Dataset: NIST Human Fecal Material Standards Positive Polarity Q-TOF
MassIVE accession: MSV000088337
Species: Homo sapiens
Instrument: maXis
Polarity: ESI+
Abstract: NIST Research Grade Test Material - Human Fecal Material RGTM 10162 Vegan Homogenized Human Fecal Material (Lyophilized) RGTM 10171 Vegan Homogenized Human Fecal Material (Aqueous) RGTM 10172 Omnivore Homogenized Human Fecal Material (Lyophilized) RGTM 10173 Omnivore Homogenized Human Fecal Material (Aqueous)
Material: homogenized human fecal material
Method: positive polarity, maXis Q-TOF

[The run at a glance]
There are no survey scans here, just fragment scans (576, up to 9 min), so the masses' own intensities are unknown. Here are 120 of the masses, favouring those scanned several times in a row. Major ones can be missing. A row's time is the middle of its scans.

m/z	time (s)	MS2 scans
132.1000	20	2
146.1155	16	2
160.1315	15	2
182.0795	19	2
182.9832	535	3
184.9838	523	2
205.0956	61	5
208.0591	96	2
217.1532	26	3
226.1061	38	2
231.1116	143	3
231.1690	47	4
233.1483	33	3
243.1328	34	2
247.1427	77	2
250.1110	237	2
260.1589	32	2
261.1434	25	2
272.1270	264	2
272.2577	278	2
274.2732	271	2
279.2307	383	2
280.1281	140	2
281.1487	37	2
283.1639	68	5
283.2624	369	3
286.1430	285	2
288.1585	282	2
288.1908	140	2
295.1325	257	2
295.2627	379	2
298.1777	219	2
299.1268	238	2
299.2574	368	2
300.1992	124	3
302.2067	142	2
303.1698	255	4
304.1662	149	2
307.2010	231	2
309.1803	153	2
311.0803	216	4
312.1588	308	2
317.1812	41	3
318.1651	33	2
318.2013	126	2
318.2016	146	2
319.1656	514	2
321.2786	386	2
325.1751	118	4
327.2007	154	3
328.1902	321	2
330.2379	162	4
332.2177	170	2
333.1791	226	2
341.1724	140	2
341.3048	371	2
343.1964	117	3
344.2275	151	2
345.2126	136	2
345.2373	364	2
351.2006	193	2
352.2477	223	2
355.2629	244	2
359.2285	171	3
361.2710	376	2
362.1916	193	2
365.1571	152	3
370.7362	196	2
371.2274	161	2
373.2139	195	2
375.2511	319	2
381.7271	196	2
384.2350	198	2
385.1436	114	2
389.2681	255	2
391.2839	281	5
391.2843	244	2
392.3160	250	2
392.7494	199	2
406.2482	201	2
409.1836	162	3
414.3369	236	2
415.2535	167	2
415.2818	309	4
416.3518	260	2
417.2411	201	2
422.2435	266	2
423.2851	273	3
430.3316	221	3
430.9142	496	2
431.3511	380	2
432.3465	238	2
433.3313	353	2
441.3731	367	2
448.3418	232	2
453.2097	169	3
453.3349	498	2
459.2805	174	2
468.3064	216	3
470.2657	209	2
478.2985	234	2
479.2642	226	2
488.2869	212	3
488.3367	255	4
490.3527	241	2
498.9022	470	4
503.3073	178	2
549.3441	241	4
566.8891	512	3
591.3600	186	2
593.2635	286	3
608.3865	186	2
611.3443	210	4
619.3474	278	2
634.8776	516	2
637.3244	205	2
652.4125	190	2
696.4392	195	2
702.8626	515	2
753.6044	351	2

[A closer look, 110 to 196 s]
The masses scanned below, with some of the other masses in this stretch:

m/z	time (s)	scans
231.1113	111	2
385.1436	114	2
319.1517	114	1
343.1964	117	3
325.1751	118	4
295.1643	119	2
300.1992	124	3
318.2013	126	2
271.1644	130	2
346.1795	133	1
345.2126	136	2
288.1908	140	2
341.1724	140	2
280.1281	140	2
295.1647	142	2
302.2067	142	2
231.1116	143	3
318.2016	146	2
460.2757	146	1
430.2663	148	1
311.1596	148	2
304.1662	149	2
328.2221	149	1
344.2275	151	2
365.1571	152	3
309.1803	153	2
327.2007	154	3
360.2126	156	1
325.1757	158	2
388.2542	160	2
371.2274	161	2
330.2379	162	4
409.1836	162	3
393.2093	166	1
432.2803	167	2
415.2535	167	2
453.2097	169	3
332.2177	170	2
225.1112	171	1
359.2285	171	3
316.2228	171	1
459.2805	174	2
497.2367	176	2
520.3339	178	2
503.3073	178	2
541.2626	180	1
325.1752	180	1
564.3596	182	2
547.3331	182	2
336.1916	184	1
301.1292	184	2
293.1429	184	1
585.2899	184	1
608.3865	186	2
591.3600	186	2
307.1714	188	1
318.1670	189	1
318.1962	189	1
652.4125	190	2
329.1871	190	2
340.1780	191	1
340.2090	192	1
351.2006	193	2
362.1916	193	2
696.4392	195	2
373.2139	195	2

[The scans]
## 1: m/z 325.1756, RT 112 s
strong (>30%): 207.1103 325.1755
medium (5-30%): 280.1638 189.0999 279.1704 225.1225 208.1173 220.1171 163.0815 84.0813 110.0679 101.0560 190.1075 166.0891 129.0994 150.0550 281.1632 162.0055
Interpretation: Ion formula probably C16H25N2O5+.
Assigned peaks: 325.1755 precursor; 279.1704 C15H23N2O3+ (CH2O2 lost); 225.1225 C11H17N2O3+; 220.1171 C9H18NO5+; 208.1173 C8H18NO5+; 207.1103 C11H15N2O2+; 189.0999 C11H13N2O+; 150.0550 C8H8NO2+; 129.0994 C6H13N2O+; 84.0813 C5H10N+

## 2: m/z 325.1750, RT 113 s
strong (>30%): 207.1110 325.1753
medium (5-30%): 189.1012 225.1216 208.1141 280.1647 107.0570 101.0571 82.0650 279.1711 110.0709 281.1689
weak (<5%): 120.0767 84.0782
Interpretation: Ion formula probably C16H25N2O5+.
Assigned peaks: 325.1753 precursor; 225.1216 C11H17N2O3+; 207.1110 C11H15N2O2+; 189.1012 C11H13N2O+; 101.0571 C5H9O2+; 82.0650 C5H8N+

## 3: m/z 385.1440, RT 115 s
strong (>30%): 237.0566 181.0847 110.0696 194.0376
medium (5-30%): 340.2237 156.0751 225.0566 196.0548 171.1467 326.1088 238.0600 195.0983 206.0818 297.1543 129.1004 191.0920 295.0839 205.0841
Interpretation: Ion formula probably C17H25N2O6S+.
Assigned peaks: 237.0566 C12H13O3S+; 225.0566 C11H13O3S+; 206.0818 C8H16NO3S+; 205.0841 C12H13O3+; 195.0983 C11H15O3+; 181.0847 C10H13O3+; 171.1467 C9H19N2O+; 129.1004 C6H13N2O+

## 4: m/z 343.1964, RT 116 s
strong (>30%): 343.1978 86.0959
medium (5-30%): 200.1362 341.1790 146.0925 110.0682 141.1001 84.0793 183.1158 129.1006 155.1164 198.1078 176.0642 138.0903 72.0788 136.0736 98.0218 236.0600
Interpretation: Ion C15H27N4O5+, likely [M+H]+ of C15H26N4O5; structure open. Class: Carboxylic acids and derivatives. This scan alone may not settle the call.
Possible structures for C15H26N4O5 [M+H]+ (probability): Asn-Ile-Pro, CCC(C)C(NC(=O)C(N)CC(N)=O)C(=O)N1CCCC1C(=O)O: 13%; Asn-Leu-Pro, CC(C)CC(NC(=O)C(N)CC(N)=O)C(=O)N1CCCC1C(=O)O: 3%; not listed: 84%
Assigned peaks: 343.1978 precursor; 200.1362 C9H18N3O2+; 198.1078 C5H16N3O5+; 176.0642 C5H10N3O4+; 155.1164 C8H15N2O+; 141.1001 C7H13N2O+; 138.0903 C8H12NO+; 136.0736 C8H10NO+; 129.1006 C6H13N2O+; 98.0218 C4H4NO2+; 86.0959 C5H12N+; 84.0793 C5H10N+; 72.0788 C4H10N+

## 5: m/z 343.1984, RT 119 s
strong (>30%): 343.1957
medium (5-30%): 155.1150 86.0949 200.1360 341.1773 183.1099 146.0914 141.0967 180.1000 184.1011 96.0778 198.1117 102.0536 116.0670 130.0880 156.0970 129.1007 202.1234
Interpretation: Ion C15H27N4O5+, likely [M+H]+ of C15H26N4O5; structure open. Class: Carboxylic acids and derivatives. This scan alone may not settle the call.
Possible structures for C15H26N4O5 [M+H]+ (probability): Asn-Ile-Pro, CCC(C)C(NC(=O)C(N)CC(N)=O)C(=O)N1CCCC1C(=O)O: 11%; Asn-Leu-Pro, CC(C)CC(NC(=O)C(N)CC(N)=O)C(=O)N1CCCC1C(=O)O: 3%; not listed: 86%
Assigned peaks: 343.1957 precursor; 200.1360 C9H18N3O2+; 198.1117 C10H16NO3+; 183.1099 C9H15N2O2+; 180.1000 C10H14NO2+; 155.1150 C8H15N2O+; 146.0914 C5H12N3O2+; 129.1007 C6H13N2O+; 102.0536 C4H8NO2+; 86.0949 C5H12N+

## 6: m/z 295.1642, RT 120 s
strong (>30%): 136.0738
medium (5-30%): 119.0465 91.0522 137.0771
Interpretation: [M+H]+ of C15H22N2O4: H-Tyr-Leu-OH, CC(C)CC(NC(=O)C(N)Cc1ccc(O)cc1)C(=O)O, or an isomer much like it. Class: Carboxylic acids and derivatives.
Possible structures for C15H22N2O4 [M+H]+ (probability): H-Tyr-Leu-OH, CC(C)CC(NC(=O)C(N)Cc1ccc(O)cc1)C(=O)O: 40%; H-Tyr-Ile-OH, CCC(C)C(NC(=O)C(N)Cc1ccc(O)cc1)C(=O)O: 9%; not listed: 51%
Assigned peaks: 136.0738 C8H10NO+; 119.0465 C8H7O+; 91.0522 C7H7+

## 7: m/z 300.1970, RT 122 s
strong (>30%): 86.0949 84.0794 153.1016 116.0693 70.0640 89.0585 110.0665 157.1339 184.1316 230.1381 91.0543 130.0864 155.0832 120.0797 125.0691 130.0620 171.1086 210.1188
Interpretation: By mass alone: 130.0864 C6H12NO2+, 116.0693 C5H10NO2+, 89.0585 C4H9O2+, 86.0949 C5H12N+, 84.0794 C5H10N+, 70.0640 C4H8N+. Commonly read as 89.0585 (polyethylene glycol unit), 86.0949 (leucine or isoleucine immonium), 84.0794 (lysine or pipecolate immonium), though other structures fit. No confident formula. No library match.

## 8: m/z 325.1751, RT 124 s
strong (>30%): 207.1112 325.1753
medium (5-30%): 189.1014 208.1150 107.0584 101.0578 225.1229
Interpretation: Ion formula probably C16H25N2O5+. This scan alone may not settle the call.
Assigned peaks: 325.1753 precursor; 225.1229 C11H17N2O3+; 207.1112 C11H15N2O2+; 189.1014 C11H13N2O+; 107.0584 C6H7N2+; 101.0578 C5H9O2+

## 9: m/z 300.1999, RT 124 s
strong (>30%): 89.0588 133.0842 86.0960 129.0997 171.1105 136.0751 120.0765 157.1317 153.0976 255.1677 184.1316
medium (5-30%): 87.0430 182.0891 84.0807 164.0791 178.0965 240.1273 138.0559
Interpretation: By mass alone: 89.0588 C4H9O2+, 87.0430 C4H7O2+, 86.0960 C5H12N+, 84.0807 C5H10N+. Commonly read as 89.0588 (polyethylene glycol unit), 86.0960 (leucine or isoleucine immonium), 84.0807 (lysine or pipecolate immonium), though other structures fit. No confident formula. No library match.

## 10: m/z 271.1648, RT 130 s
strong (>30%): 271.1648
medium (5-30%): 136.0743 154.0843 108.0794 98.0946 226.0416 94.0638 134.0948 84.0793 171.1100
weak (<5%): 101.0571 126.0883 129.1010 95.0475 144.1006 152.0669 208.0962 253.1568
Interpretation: Ion C13H23N2O4+, likely [M+H]+ of C13H22N2O4; structure open.
Possible structures for C13H22N2O4 [M+H]+ (probability): O=C(O)CCCCN=CCC=NCCCCC(=O)O (in silico): 10%; not listed: 90%
Assigned peaks: 271.1648 precursor; 208.0962 C11H14NO3+; 171.1100 C8H15N2O2+; 154.0843 C8H12NO2+; 144.1006 C7H14NO2+; 136.0743 C8H10NO+; 134.0948 C9H12N+; 129.1010 C6H13N2O+; 108.0794 C7H10N+; 101.0571 C5H9O2+; 98.0946 C6H12N+; 95.0475 C6H7O+; 94.0638 C6H8N+; 84.0793 C5H10N+

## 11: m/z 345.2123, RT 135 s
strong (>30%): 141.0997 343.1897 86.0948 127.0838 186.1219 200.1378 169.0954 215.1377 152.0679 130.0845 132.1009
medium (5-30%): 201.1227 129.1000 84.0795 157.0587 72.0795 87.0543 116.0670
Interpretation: Ion C15H29N4O5+, likely [M+H]+ of C15H28N4O5; structure open.
Assigned peaks: 215.1377 C10H19N2O3+; 201.1227 C9H17N2O3+; 200.1378 C9H18N3O2+; 186.1219 C8H16N3O2+; 169.0954 C8H13N2O2+; 157.0587 C6H9N2O3+; 141.0997 C7H13N2O+; 132.1009 C6H14NO2+; 130.0845 C6H12NO2+; 129.1000 C6H13N2O+; 127.0838 C6H11N2O+; 87.0543 C3H7N2O+; 86.0948 C5H12N+; 84.0795 C5H10N+; 72.0795 C4H10N+

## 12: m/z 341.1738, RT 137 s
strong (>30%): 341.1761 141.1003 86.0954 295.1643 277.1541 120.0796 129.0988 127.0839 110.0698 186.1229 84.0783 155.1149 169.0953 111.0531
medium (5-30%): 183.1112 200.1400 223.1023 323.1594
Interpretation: Mass differences fit H2O to 323.1594, CH2O2 to 295.1643, CH2O2 + H2O to 277.1541. By mass alone: 86.0954 C5H12N+, 84.0783 C5H10N+. Commonly read as 86.0954 (leucine or isoleucine immonium), 84.0783 (lysine or pipecolate immonium), though other structures fit. No confident formula. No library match.

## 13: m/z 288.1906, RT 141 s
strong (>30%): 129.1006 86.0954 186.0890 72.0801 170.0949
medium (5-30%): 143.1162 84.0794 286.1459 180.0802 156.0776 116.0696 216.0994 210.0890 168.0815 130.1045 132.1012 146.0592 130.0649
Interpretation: Ion C13H26N3O4+, likely [M+H]+ of C13H25N3O4; structure open.
Assigned peaks: 170.0949 C12H12N+; 156.0776 C11H10N+; 146.0592 C9H8NO+; 143.1162 C7H15N2O+; 132.1012 C6H14NO2+; 130.0649 C9H8N+; 129.1006 C6H13N2O+; 116.0696 C5H10NO2+; 86.0954 C5H12N+; 84.0794 C5H10N+; 72.0801 C4H10N+

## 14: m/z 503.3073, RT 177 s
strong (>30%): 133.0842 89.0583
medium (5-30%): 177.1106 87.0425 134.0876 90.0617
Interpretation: Putatively undecaethylene glycol (C22H46O12, [M+H]+): OCCOCCOCCOCCOCCOCCOCCOCCOCCOCCOCCO. Compound class: Organic oxygen compounds > Organooxygen compounds.
Assigned peaks: 177.1106 C8H17O4+; 133.0842 C6H13O3+; 89.0583 C4H9O2+; 87.0425 C4H7O2+

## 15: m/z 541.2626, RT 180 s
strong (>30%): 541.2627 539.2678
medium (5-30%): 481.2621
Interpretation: Appears at about the same time as scan 14, and the two masses fit one molecule, C22H46O12, as [M+H]+ there and [M+K]+ here. That would make the ion C22H46KO12+.

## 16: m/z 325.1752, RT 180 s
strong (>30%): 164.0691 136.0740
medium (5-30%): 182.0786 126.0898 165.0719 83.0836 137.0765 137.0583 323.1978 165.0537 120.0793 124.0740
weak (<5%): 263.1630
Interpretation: Ion formula probably C16H25N2O5+. The call may need more than this one scan.
Assigned peaks: 182.0786 C9H12NO3+; 165.0537 C9H9O3+; 164.0691 C9H10NO2+; 137.0583 C8H9O2+; 136.0740 C8H10NO+; 126.0898 C7H12NO+; 124.0740 C7H10NO+; 120.0793 C8H10N+; 83.0836 C6H11+

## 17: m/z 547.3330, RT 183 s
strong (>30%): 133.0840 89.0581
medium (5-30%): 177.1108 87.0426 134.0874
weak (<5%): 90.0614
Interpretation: Likely dodecaethylene glycol, OCCOCCOCCOCCOCCOCCOCCOCCOCCOCCOCCOCCO (C24H50O13, [M+H]+). Class: Organooxygen compounds.
Possible structures for C24H50O13 [M+H]+ (probability): dodecaethylene glycol, OCCOCCOCCOCCOCCOCCOCCOCCOCCOCCOCCOCCO: 83%; not listed: 17%
Assigned peaks: 177.1108 C8H17O4+; 133.0840 C6H13O3+; 89.0581 C4H9O2+; 87.0426 C4H7O2+

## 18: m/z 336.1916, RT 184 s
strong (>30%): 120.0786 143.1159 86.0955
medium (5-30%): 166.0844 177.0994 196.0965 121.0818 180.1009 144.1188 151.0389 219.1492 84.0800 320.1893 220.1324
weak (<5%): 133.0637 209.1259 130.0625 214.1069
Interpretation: Ion C17H26N3O4+, likely [M+H]+ of C17H25N3O4; structure open.
Assigned peaks: 220.1324 C13H18NO2+; 219.1492 C13H19N2O+; 214.1069 C10H16NO4+; 209.1259 C11H17N2O2+; 196.0965 C10H14NO3+; 180.1009 C10H14NO2+; 177.0994 C10H13N2O+; 166.0844 C9H12NO2+; 151.0389 C8H7O3+; 143.1159 C7H15N2O+; 133.0637 C9H9O+; 130.0625 C9H8N+; 120.0786 C8H10N+; 86.0955 C5H12N+; 84.0800 C5H10N+

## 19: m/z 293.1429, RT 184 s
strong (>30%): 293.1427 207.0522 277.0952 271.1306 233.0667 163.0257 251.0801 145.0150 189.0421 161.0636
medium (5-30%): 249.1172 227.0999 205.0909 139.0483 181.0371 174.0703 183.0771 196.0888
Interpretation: Reads as calcium adduct ion (CaC15H25O3+).

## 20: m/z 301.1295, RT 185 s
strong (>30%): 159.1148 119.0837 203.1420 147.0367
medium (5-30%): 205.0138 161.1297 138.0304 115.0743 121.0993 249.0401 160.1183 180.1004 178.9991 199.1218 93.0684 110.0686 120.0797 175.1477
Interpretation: No confident formula. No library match.

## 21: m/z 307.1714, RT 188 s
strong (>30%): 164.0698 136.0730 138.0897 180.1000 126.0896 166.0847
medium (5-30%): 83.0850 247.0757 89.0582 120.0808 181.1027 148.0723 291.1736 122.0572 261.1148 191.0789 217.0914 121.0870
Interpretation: By mass alone: 89.0582 C4H9O2+, 83.0850 C6H11+. Commonly read as 89.0582 (polyethylene glycol unit), though other structures fit. No confident formula. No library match.

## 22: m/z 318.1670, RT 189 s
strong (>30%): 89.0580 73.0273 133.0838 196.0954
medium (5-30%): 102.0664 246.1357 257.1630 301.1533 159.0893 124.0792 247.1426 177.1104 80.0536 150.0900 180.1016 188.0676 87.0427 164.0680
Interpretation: Ion formula probably C13H24N3O6+. The call may need more than this one scan.
Assigned peaks: 196.0954 C10H14NO3+; 188.0676 C11H10NO2+; 180.1016 C10H14NO2+; 177.1104 C8H17O4+; 164.0680 C9H10NO2+; 159.0893 C10H11N2+; 150.0900 C9H12NO+; 133.0838 C6H13O3+; 89.0580 C4H9O2+; 87.0427 C4H7O2+; 73.0273 C3H5O2+

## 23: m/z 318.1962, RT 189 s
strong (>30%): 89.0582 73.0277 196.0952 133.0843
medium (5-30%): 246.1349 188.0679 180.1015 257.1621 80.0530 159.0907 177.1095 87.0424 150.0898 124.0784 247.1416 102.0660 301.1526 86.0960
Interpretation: By mass alone: 89.0582 C4H9O2+, 87.0424 C4H7O2+, 86.0960 C5H12N+, 73.0277 C3H5O2+. Commonly read as 89.0582 (polyethylene glycol unit), though other structures fit. No confident formula. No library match.

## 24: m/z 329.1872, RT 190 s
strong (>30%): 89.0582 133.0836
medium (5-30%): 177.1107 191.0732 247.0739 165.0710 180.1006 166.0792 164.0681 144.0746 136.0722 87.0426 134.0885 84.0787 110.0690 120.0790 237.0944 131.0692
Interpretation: By mass alone: 89.0582 C4H9O2+, 87.0426 C4H7O2+, 84.0787 C5H10N+. Commonly read as 89.0582 (polyethylene glycol unit), though other structures fit. No confident formula. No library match.

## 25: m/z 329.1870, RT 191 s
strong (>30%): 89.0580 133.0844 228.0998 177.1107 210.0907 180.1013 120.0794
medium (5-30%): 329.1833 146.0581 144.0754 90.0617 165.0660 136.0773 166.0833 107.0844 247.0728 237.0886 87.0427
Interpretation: By mass alone: 89.0580 C4H9O2+, 87.0427 C4H7O2+. Commonly read as 89.0580 (polyethylene glycol unit), though other structures fit. No confident formula. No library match.

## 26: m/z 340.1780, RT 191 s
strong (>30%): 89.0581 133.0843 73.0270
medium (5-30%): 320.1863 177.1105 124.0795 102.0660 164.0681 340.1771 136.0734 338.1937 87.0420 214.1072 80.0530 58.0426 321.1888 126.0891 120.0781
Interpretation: By mass alone: 89.0581 C4H9O2+, 87.0420 C4H7O2+, 73.0270 C3H5O2+. Commonly read as 89.0581 (polyethylene glycol unit), though other structures fit. No confident formula. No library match.

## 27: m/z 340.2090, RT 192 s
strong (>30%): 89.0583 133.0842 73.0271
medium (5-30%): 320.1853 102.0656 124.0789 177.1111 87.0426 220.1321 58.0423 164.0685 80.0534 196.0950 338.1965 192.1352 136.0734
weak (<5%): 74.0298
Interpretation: By mass alone: 89.0583 C4H9O2+, 87.0426 C4H7O2+, 73.0271 C3H5O2+. Commonly read as 89.0583 (polyethylene glycol unit), though other structures fit. Tentative formulas, best first: C18H30NO5+, score 0.28. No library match.

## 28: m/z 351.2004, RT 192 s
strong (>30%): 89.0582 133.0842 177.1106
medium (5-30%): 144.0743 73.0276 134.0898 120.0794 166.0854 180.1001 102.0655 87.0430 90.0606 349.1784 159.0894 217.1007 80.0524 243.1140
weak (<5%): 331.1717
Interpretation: By mass alone: 89.0582 C4H9O2+, 87.0430 C4H7O2+, 73.0276 C3H5O2+. Commonly read as 89.0582 (polyethylene glycol unit), though other structures fit. No confident formula. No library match.

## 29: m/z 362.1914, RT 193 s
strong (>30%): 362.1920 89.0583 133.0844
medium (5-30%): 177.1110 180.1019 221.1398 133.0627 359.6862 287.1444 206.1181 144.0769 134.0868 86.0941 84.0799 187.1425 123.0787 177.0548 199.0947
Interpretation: By mass alone: 89.0583 C4H9O2+, 86.0941 C5H12N+, 84.0799 C5H10N+. Commonly read as 89.0583 (polyethylene glycol unit), though other structures fit. Tentative formulas, best first: C15H28N3O7+, score 0.10. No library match.

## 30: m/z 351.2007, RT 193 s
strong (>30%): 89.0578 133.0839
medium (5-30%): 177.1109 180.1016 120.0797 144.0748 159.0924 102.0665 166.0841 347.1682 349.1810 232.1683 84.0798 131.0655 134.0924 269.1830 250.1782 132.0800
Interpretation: By mass alone: 132.0800 C9H10N+, 89.0578 C4H9O2+, 84.0798 C5H10N+. Commonly read as 89.0578 (polyethylene glycol unit), though other structures fit. No confident formula. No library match.

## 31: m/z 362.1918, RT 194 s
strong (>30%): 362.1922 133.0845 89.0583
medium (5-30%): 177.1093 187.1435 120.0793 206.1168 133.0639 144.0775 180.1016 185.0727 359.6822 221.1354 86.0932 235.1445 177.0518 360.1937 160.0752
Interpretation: By mass alone: 89.0583 C4H9O2+. Commonly read as 89.0583 (polyethylene glycol unit), though other structures fit. No confident formula. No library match.

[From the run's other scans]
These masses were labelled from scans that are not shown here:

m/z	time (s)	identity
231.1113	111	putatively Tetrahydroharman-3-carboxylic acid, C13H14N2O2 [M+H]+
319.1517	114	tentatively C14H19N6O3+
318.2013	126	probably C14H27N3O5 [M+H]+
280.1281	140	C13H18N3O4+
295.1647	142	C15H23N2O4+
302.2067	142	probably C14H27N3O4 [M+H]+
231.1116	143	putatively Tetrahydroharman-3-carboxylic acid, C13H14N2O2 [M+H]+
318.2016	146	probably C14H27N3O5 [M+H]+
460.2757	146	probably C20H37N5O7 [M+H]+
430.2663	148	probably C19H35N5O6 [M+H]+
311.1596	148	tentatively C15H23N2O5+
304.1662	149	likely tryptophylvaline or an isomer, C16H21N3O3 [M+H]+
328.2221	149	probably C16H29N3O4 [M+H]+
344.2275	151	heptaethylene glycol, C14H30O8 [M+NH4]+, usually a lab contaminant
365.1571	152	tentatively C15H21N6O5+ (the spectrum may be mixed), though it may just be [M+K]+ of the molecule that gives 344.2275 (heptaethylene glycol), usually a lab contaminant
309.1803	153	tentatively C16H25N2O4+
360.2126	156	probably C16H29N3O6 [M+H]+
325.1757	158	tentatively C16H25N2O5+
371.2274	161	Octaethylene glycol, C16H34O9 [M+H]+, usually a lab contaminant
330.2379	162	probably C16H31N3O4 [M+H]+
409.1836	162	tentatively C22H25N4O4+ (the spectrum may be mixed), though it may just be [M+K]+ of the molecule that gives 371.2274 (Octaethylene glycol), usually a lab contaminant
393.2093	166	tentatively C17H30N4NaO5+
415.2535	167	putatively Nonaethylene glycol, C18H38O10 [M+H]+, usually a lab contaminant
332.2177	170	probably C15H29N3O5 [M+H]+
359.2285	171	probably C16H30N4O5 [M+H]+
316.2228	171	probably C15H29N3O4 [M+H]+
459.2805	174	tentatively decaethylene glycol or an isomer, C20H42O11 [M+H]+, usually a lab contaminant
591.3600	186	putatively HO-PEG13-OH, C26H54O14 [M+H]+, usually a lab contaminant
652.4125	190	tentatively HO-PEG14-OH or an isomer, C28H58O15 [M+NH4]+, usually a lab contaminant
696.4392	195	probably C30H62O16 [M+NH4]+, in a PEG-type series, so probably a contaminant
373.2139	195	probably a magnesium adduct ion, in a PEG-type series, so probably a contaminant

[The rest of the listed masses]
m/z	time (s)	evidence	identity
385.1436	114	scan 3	tentatively C17H25N2O6S+
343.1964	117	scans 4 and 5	probably C15H26N4O5 [M+H]+
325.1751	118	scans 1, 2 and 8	tentatively C16H25N2O5+
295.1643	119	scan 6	H-Tyr-Leu-OH or an isomer, C15H22N2O4 [M+H]+
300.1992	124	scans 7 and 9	unassigned
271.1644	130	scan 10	probably C13H22N2O4 [M+H]+
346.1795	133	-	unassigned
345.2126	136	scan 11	probably C15H28N4O5 [M+H]+
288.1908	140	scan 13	probably C13H25N3O4 [M+H]+
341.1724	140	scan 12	unassigned
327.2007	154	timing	probably [M+H]+ of the molecule that gives 344.2275 (heptaethylene glycol), usually a lab contaminant
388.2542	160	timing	probably [M+NH4]+ of the molecule that gives 371.2274 (Octaethylene glycol), usually a lab contaminant
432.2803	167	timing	probably [M+NH4]+ of the molecule that gives 415.2535 (putatively Nonaethylene glycol), usually a lab contaminant
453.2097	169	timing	probably [M+K]+ of the molecule that gives 415.2535 (putatively Nonaethylene glycol), usually a lab contaminant
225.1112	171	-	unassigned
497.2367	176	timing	probably [M+K]+ of the molecule that gives 459.2805 (tentatively decaethylene glycol or an isomer), usually a lab contaminant
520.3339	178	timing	probably [M+NH4]+ of the molecule that gives 503.3073 (putatively undecaethylene glycol), usually a lab contaminant
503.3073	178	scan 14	putatively undecaethylene glycol, C22H46O12 [M+H]+, usually a lab contaminant
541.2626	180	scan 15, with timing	probably [M+K]+ of the molecule that gives 503.3073 (putatively undecaethylene glycol), usually a lab contaminant
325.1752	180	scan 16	tentatively C16H25N2O5+
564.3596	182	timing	probably [M+NH4]+ of the molecule that gives 547.3331 (likely dodecaethylene glycol), usually a lab contaminant
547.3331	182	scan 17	likely dodecaethylene glycol, C24H50O13 [M+H]+, usually a lab contaminant
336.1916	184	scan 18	probably C17H25N3O4 [M+H]+
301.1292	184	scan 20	unassigned
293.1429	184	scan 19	probably a calcium adduct ion
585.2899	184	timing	probably [M+K]+ of the molecule that gives 547.3331 (likely dodecaethylene glycol), usually a lab contaminant
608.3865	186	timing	probably [M+NH4]+ of the molecule that gives 591.3600 (putatively HO-PEG13-OH), usually a lab contaminant
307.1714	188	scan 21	unassigned
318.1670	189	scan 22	tentatively C13H24N3O6+
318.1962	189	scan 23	unassigned
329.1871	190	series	probably a PEG-type polymer or detergent, one of a series 44.026 Da apart in neutral mass
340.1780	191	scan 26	unassigned
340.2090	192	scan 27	unassigned
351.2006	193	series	probably a PEG-type polymer or detergent, one of a series 44.026 Da apart in neutral mass
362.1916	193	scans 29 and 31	unassigned

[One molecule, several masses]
- At 151 s, 2 masses probably come from one molecule, heptaethylene glycol (C14H30O8), usually a lab contaminant: 344.2275 [M+NH4]+ and 327.2007 [M+H]+.
- At 161 s, 2 masses probably come from one molecule, Octaethylene glycol (C16H34O9), usually a lab contaminant: 371.2274 [M+H]+ and 388.2542 [M+NH4]+.
- At 167 s, 3 masses probably come from one molecule, putatively Nonaethylene glycol (C18H38O10), usually a lab contaminant: 415.2535 [M+H]+, 432.2803 [M+NH4]+ and 453.2097 [M+K]+.
- At 174 s, 2 masses probably come from one molecule, tentatively decaethylene glycol or an isomer (C20H42O11), usually a lab contaminant: 459.2805 [M+H]+ and 497.2367 [M+K]+.
- At 178 s, 3 masses probably come from one molecule, putatively undecaethylene glycol (C22H46O12), usually a lab contaminant: 503.3073 [M+H]+, 520.3339 [M+NH4]+ and 541.2626 [M+K]+.
- At 182 s, 3 masses probably come from one molecule, likely dodecaethylene glycol (C24H50O13), usually a lab contaminant: 547.3331 [M+H]+, 564.3596 [M+NH4]+ and 585.2899 [M+K]+.
- At 186 s, 2 masses probably come from one molecule, putatively HO-PEG13-OH (C26H54O14), usually a lab contaminant: 591.3600 [M+H]+ and 608.3865 [M+NH4]+.